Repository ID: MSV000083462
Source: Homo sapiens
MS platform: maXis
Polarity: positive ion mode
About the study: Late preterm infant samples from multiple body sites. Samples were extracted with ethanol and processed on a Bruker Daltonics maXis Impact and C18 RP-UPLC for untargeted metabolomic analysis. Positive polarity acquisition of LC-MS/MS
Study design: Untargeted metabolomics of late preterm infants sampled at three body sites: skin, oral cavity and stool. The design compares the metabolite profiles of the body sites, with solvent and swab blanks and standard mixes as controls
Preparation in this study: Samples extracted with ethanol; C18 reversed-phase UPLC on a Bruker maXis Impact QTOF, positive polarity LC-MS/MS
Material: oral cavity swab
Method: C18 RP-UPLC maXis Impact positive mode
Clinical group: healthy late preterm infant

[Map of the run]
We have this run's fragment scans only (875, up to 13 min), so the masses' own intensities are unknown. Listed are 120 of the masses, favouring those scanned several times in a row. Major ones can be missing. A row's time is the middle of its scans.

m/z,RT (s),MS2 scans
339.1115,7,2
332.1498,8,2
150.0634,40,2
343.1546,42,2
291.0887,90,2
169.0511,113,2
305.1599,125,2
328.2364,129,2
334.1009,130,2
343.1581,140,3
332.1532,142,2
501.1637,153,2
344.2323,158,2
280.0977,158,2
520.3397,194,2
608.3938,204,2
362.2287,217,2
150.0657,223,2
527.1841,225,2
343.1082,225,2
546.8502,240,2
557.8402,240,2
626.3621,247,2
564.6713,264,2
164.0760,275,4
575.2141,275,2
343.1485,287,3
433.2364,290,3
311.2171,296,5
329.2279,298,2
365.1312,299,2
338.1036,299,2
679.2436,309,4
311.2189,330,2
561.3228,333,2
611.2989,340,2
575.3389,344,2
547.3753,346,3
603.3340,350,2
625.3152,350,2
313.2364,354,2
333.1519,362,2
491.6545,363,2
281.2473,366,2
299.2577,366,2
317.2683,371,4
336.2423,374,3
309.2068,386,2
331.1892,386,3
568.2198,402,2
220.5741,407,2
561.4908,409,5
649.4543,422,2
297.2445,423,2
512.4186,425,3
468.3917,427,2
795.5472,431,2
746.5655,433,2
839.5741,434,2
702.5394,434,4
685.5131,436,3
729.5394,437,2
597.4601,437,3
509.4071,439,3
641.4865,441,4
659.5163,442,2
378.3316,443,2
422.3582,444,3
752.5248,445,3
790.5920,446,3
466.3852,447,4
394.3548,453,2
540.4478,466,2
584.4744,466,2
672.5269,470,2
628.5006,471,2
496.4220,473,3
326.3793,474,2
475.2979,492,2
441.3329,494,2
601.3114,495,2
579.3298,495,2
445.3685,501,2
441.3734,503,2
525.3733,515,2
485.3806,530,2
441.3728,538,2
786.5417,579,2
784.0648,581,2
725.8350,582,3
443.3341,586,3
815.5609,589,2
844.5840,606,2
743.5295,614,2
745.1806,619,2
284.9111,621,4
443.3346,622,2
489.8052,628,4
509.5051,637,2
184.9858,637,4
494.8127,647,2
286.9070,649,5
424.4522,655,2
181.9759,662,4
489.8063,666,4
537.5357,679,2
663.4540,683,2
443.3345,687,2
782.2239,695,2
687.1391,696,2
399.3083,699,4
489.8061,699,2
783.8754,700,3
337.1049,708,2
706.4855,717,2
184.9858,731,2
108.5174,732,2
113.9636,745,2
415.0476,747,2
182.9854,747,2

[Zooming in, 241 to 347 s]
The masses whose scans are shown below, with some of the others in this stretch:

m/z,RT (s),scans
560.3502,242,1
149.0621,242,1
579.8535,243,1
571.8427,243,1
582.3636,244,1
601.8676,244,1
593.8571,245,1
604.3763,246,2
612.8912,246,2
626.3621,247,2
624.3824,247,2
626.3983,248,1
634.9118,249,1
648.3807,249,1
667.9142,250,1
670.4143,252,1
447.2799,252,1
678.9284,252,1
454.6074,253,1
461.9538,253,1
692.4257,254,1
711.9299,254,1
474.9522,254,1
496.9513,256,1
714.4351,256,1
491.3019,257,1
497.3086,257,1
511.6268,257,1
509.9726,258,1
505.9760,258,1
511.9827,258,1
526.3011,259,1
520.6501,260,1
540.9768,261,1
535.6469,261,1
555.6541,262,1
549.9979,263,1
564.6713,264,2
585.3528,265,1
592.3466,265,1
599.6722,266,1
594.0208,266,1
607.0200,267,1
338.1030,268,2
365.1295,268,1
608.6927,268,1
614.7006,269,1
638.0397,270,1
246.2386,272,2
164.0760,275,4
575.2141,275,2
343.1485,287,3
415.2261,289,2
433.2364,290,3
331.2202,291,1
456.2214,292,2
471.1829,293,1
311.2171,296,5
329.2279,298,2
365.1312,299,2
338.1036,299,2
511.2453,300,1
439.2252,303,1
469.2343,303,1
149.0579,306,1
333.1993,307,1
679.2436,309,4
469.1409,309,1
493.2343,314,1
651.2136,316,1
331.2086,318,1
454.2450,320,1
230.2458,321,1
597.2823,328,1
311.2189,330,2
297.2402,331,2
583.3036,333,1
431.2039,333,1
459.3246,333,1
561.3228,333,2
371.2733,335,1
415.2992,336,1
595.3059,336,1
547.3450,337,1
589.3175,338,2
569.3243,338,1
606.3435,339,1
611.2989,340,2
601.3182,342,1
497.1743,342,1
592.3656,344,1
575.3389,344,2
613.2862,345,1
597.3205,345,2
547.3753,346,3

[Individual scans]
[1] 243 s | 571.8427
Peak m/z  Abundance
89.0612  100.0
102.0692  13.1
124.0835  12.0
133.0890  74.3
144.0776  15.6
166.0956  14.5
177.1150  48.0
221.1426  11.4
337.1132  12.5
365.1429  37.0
Fragments with one fitting formula: 89.0612 C4H9O2+. No formula scored well. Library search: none.

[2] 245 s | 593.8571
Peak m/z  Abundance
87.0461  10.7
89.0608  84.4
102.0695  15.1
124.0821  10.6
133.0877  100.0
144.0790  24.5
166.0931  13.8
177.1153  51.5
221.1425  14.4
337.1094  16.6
Fragments with one fitting formula: 89.0608 C4H9O2+. No formula scored well. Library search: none.

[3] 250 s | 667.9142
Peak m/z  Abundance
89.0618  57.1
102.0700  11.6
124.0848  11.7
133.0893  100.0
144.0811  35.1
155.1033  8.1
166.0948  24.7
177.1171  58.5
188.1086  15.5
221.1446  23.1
Fragments with one fitting formula: 144.0811 C10H10N+. No formula scored well. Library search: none.

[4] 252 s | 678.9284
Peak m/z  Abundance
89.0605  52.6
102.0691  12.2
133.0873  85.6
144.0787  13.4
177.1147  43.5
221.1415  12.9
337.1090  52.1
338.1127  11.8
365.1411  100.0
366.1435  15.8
Fragments with one fitting formula: 89.0605 C4H9O2+. No formula scored well. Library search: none.

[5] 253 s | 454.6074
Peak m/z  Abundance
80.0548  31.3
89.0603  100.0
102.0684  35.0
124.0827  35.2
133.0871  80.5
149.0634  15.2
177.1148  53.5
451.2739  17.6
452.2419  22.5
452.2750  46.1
Fragments with one fitting formula: 89.0603 C4H9O2+. No formula scored well. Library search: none.

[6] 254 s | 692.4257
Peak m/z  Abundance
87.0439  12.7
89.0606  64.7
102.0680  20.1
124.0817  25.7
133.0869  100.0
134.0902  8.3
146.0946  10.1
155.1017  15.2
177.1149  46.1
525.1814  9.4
Fragments with one fitting formula: 89.0606 C4H9O2+, 87.0439 C4H7O2+. No formula scored well. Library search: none.

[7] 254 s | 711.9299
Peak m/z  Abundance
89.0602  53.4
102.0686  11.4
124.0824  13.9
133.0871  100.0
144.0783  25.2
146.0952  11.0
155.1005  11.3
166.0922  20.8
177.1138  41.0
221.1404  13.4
Fragments with one fitting formula: 89.0602 C4H9O2+. No formula scored well. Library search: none.

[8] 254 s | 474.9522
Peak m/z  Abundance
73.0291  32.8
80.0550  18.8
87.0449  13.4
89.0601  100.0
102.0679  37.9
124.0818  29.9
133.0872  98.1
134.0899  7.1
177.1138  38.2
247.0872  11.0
Fragments with one fitting formula: 89.0601 C4H9O2+, 87.0449 C4H7O2+, 73.0291 C3H5O2+. No formula scored well. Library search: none.

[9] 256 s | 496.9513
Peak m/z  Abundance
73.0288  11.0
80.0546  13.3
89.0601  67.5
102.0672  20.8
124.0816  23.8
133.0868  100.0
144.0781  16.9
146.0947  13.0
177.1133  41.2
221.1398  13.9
Fragments with one fitting formula: 89.0601 C4H9O2+, 73.0288 C3H5O2+. No formula scored well. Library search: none.

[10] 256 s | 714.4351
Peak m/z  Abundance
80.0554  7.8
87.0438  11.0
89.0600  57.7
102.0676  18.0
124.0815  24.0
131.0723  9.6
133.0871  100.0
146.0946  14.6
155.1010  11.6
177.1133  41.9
Fragments with one fitting formula: 89.0600 C4H9O2+, 87.0438 C4H7O2+. No formula scored well. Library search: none.

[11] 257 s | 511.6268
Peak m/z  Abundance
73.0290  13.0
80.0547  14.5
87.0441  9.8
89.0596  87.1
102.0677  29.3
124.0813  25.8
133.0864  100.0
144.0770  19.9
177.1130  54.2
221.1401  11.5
Fragments with one fitting formula: 89.0596 C4H9O2+, 87.0441 C4H7O2+, 73.0290 C3H5O2+. No formula scored well. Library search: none.

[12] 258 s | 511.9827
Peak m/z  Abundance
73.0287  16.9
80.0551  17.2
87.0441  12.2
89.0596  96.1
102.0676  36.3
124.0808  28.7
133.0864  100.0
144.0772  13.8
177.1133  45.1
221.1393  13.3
Fragments with one fitting formula: 89.0596 C4H9O2+, 87.0441 C4H7O2+, 73.0287 C3H5O2+. No formula scored well. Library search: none.

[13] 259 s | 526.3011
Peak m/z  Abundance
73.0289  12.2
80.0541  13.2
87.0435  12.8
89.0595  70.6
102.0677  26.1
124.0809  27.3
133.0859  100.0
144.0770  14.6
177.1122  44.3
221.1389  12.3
Best ion formula, uncertain: C27H44NO9+. This ion alone may not settle the call. Confidence 0.77.
Assigned peaks:
  73.0289 C3H5O2+
  87.0435 C4H7O2+
  89.0595 C4H9O2+
  133.0859 C6H13O3+
  177.1122 C8H17O4+
  221.1389 C10H21O5+

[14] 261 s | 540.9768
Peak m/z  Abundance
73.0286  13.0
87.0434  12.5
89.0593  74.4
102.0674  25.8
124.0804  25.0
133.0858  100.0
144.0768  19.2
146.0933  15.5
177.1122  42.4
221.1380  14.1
Fragments with one fitting formula: 89.0593 C4H9O2+, 87.0434 C4H7O2+, 73.0286 C3H5O2+. No formula scored well. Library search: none.

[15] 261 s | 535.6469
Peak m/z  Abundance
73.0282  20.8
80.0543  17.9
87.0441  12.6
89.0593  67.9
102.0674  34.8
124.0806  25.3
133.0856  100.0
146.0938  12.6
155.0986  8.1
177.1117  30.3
Fragments with one fitting formula: 89.0593 C4H9O2+, 87.0441 C4H7O2+, 73.0282 C3H5O2+. No formula scored well. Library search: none.

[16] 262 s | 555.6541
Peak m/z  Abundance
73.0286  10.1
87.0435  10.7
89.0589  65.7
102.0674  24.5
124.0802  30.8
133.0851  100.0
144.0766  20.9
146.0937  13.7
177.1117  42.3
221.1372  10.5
Fragments with one fitting formula: 89.0589 C4H9O2+, 87.0435 C4H7O2+, 73.0286 C3H5O2+. No formula scored well. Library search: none.

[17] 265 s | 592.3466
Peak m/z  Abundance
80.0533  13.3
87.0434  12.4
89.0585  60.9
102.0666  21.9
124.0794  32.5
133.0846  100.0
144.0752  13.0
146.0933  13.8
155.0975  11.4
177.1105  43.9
Fragments with one fitting formula: 144.0752 C5H10N3O2+, 89.0585 C4H9O2+, 87.0434 C4H7O2+. No formula scored well. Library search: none.

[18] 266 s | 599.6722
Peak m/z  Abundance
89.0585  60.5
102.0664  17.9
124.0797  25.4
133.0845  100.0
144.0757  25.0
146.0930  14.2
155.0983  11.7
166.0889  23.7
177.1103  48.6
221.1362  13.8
Fragments with one fitting formula: 144.0757 C5H10N3O2+, 89.0585 C4H9O2+. No formula scored well. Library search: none.

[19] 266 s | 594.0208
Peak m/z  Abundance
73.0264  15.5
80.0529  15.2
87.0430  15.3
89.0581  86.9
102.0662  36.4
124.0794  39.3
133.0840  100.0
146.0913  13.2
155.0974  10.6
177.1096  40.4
Fragments with one fitting formula: 146.0913 C5H12N3O2+, 87.0430 C4H7O2+. No formula scored well. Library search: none.

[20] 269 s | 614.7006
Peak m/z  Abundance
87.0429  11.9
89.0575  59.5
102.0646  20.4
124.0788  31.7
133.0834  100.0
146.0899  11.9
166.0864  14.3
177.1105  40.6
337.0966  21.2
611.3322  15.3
Fragments with one fitting formula: 87.0429 C4H7O2+. No formula scored well. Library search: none.

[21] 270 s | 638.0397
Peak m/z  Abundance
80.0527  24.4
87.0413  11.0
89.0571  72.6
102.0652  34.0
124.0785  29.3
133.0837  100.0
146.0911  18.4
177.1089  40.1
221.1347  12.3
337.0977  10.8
Fragments with one fitting formula: 146.0911 C5H12N3O2+. No formula scored well. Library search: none.

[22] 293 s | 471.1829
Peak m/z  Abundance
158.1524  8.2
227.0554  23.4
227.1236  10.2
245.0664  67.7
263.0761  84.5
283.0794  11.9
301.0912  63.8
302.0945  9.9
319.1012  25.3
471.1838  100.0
No formula scored well. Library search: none.

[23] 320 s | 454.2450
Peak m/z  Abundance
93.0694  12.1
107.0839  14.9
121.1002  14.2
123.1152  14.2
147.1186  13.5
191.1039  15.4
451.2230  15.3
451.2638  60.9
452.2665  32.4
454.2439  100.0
No formula scored well. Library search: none.

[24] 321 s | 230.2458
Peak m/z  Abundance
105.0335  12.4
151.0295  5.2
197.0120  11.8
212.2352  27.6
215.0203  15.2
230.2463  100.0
Best ion formula, uncertain: C14H32NO+. Possibly formed in the source.

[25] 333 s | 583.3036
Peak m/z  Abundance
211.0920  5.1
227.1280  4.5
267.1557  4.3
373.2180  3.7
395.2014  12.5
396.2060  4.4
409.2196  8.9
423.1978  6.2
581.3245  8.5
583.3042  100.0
Best ion formula, uncertain: C28H48NaO11+. This scan alone may not settle the call. Confidence 0.61.
Assigned peaks:
  227.1280 C12H19O4+
  267.1557 C13H24NaO4+
  373.2180 C17H34NaO7+
  395.2014 C19H32NaO7+
  423.1978 C20H32NaO8+
  583.3042 precursor

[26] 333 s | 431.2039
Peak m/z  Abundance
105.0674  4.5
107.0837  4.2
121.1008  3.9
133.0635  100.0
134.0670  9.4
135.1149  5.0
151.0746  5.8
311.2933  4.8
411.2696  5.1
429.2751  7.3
Best ion formula, uncertain: C24H31O7+. This scan alone may not settle the call. Confidence 0.87.
Assigned peaks:
  133.0635 C9H9O+
  151.0746 C9H11O2+

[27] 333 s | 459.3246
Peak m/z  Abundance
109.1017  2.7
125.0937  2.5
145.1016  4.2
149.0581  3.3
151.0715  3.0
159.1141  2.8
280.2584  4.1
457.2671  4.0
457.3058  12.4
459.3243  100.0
Fragments with one fitting formula: 145.1016 C11H13+, 109.1017 C8H13+. No formula scored well. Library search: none.

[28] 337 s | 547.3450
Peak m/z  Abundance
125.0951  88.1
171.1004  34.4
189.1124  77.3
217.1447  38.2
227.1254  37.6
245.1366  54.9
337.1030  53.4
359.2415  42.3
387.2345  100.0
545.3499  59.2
Likely formula C28H50O10 ([M+H]+, ion C28H51O10+). This scan alone may not settle the call. Confidence 0.76.
Assigned peaks:
  125.0951 C8H13O+
  171.1004 C9H15O3+
  189.1124 C9H17O4+
  217.1447 C11H21O4+
  245.1366 C12H21O5+
  359.2415 C19H35O6+
  387.2345 C20H35O7+

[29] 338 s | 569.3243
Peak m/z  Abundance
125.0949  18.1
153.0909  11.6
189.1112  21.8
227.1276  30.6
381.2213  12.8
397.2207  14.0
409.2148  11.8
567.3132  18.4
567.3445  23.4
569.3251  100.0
Appears at about the same time as scan 28, and together they fit one molecule, C28H50O10, as [M+H]+ there and [M+Na]+ here. That would make the ion C28H50NaO10+.
Assigned peaks:
  153.0909 C9H13O2+
  189.1112 C9H17O4+
  381.2213 C19H34NaO6+
  569.3251 precursor

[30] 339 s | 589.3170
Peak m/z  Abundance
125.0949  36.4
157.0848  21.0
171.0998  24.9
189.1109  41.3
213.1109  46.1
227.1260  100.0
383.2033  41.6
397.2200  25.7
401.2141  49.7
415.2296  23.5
Best ion formula, uncertain: C29H49O12+.
Assigned peaks:
  125.0949 C8H13O+
  157.0848 C8H13O3+
  189.1109 C9H17O4+
  213.1109 C11H17O4+
  227.1260 C12H19O4+
  383.2033 C20H31O7+
  397.2200 C21H33O7+
  401.2141 C20H33O8+
  415.2296 C21H35O8+

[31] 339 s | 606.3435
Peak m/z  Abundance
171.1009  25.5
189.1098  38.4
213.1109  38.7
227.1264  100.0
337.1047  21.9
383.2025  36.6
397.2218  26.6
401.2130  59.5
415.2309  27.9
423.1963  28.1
Best ion formula, uncertain: C29H52NO12+. This scan alone may not settle the call.

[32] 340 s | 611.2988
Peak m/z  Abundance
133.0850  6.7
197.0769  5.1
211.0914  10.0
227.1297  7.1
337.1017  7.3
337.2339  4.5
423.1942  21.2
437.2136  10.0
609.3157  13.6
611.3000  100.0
Best ion formula, uncertain: C29H48NaO12+. This scan alone may not settle the call.

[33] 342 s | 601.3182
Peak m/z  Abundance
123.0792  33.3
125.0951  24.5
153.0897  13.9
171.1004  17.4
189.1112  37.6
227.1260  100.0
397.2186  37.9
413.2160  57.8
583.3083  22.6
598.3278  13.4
Likely formula C30H48O12 ([M+H]+, ion C30H49O12+). Confidence 0.71.
Assigned peaks:
  123.0792 C8H11O+
  125.0951 C8H13O+
  153.0897 C9H13O2+
  171.1004 C9H15O3+
  189.1112 C9H17O4+
  227.1260 C12H19O4+
  397.2186 C21H33O7+
  413.2160 C21H33O8+
  583.3083 C30H47O11+ (loss of H2O)

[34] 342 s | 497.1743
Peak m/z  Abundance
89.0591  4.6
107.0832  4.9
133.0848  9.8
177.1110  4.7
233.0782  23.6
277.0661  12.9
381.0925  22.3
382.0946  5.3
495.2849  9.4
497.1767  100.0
Best ion formula, uncertain: C25H30NaO9+. This scan alone may not settle the call. Confidence 0.66.
Assigned peaks:
  89.0591 C4H9O2+
  133.0848 C6H13O3+
  177.1110 C8H17O4+
  233.0782 C11H14NaO4+
  277.0661 C12H14NaO6+
  381.0925 C19H18NaO7+
  497.1767 precursor

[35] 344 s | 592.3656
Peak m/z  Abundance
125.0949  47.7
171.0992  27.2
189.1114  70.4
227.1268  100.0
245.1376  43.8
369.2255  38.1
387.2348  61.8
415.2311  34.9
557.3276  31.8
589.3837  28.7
Best ion formula, uncertain: C29H54NO11+. This ion alone may not settle the call. Confidence 0.57.
Assigned peaks:
  125.0949 C8H13O+
  189.1114 C9H17O4+
  227.1268 C12H19O4+
  245.1376 C12H21O5+
  369.2255 C20H33O6+
  387.2348 C20H35O7+
  415.2311 C21H35O8+
  557.3276 C29H49O10+ (loss of H2O + NH3)

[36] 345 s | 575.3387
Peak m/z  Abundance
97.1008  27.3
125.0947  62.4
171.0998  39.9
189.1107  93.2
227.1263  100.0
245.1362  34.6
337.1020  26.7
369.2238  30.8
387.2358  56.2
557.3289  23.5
Best ion formula, uncertain: C29H51O11+.
Assigned peaks:
  97.1008 C7H13+
  125.0947 C8H13O+
  189.1107 C9H17O4+
  227.1263 C12H19O4+
  245.1362 C12H21O5+
  369.2238 C20H33O6+
  387.2358 C20H35O7+
  557.3289 C29H49O10+ (loss of H2O)

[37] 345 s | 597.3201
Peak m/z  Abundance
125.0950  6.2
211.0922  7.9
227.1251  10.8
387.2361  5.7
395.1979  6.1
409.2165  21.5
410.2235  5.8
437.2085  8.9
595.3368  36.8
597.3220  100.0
The ion is C29H50NaO11+. This scan alone may not settle the call.

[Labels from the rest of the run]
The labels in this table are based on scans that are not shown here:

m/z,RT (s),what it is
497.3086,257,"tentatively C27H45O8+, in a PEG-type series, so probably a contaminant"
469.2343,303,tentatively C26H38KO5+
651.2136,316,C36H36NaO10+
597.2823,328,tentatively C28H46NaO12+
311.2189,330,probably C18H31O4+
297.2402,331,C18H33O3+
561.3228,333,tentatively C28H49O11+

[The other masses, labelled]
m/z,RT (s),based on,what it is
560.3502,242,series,"likely an ethoxylated polymer, in a series 44.026 Da apart in neutral mass"
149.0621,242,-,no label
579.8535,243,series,"likely an ethoxylated polymer, in a series 44.026 Da apart in neutral mass"
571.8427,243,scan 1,no label
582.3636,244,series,"likely an ethoxylated polymer, in a series 44.026 Da apart in neutral mass"
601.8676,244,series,"likely an ethoxylated polymer, in a series 44.026 Da apart in neutral mass"
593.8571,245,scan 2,no label
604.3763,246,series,"likely an ethoxylated polymer, in a series 44.026 Da apart in neutral mass"
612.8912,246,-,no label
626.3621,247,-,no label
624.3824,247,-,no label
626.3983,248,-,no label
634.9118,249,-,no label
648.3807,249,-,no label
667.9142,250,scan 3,no label
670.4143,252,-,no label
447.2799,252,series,"likely an ethoxylated polymer, in a series 44.026 Da apart in neutral mass"
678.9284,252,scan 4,no label
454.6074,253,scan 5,no label
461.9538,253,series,"likely an ethoxylated polymer, in a series 44.026 Da apart in neutral mass"
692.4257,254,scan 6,no label
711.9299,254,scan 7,no label
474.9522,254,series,"likely an ethoxylated polymer, in a series 44.026 Da apart in neutral mass"
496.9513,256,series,"likely an ethoxylated polymer, in a series 44.026 Da apart in neutral mass"
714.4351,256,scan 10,no label
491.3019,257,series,"likely an ethoxylated polymer, in a series 44.026 Da apart in neutral mass"
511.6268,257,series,"likely an ethoxylated polymer, in a series 44.026 Da apart in neutral mass"
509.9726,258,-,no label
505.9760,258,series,"likely an ethoxylated polymer, in a series 44.026 Da apart in neutral mass"
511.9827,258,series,"likely an ethoxylated polymer, in a series 44.026 Da apart in neutral mass"
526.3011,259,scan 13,"tentatively C27H44NO9+, in a PEG-type series, so probably a contaminant"
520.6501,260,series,"likely an ethoxylated polymer, in a series 44.026 Da apart in neutral mass"
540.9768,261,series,"likely an ethoxylated polymer, in a series 44.026 Da apart in neutral mass"
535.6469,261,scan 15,no label
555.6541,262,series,"likely an ethoxylated polymer, in a series 44.026 Da apart in neutral mass"
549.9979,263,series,"likely an ethoxylated polymer, in a series 44.026 Da apart in neutral mass"
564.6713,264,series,"likely an ethoxylated polymer, in a series 44.026 Da apart in neutral mass"
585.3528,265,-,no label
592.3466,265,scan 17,no label
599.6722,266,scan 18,no label
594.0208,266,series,"likely an ethoxylated polymer, in a series 44.026 Da apart in neutral mass"
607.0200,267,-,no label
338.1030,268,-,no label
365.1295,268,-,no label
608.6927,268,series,"likely an ethoxylated polymer, in a series 44.026 Da apart in neutral mass"
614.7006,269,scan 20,no label
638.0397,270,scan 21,no label
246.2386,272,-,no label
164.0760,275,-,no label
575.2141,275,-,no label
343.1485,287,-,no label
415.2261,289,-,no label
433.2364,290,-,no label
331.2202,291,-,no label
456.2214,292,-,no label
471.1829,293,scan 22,no label
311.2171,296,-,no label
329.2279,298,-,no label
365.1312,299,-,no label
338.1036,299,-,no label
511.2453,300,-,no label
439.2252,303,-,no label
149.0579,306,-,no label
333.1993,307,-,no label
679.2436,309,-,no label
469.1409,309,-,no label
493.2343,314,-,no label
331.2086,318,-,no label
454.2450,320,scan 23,no label
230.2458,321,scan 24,tentatively C14H32NO+
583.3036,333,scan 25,tentatively C28H48NaO11+
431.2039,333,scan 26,tentatively C24H31O7+
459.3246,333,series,"likely an ethoxylated polymer, in a series 44.026 Da apart in neutral mass"
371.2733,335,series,"likely an ethoxylated polymer, in a series 44.026 Da apart in neutral mass"
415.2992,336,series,"likely an ethoxylated polymer, in a series 44.026 Da apart in neutral mass"
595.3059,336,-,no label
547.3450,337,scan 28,probably C28H50O10 [M+H]+
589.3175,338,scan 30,tentatively C29H49O12+
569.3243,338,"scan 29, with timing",probably [M+Na]+ of the molecule that gives 547.3450 (C28H50O10)
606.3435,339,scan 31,tentatively C29H52NO12+
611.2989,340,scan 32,tentatively C29H48NaO12+
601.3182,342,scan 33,probably C30H48O12 [M+H]+
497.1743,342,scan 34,tentatively C25H30NaO9+
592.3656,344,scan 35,tentatively C29H54NO11+
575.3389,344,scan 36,tentatively C29H51O11+
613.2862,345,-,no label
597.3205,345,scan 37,probably C29H50NaO11+
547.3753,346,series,"likely an ethoxylated polymer, in a series 44.026 Da apart in neutral mass"

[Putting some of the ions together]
- At 337 s, 2 masses probably come from one molecule, C28H50O10: 547.3450 [M+H]+ and 569.3243 [M+Na]+.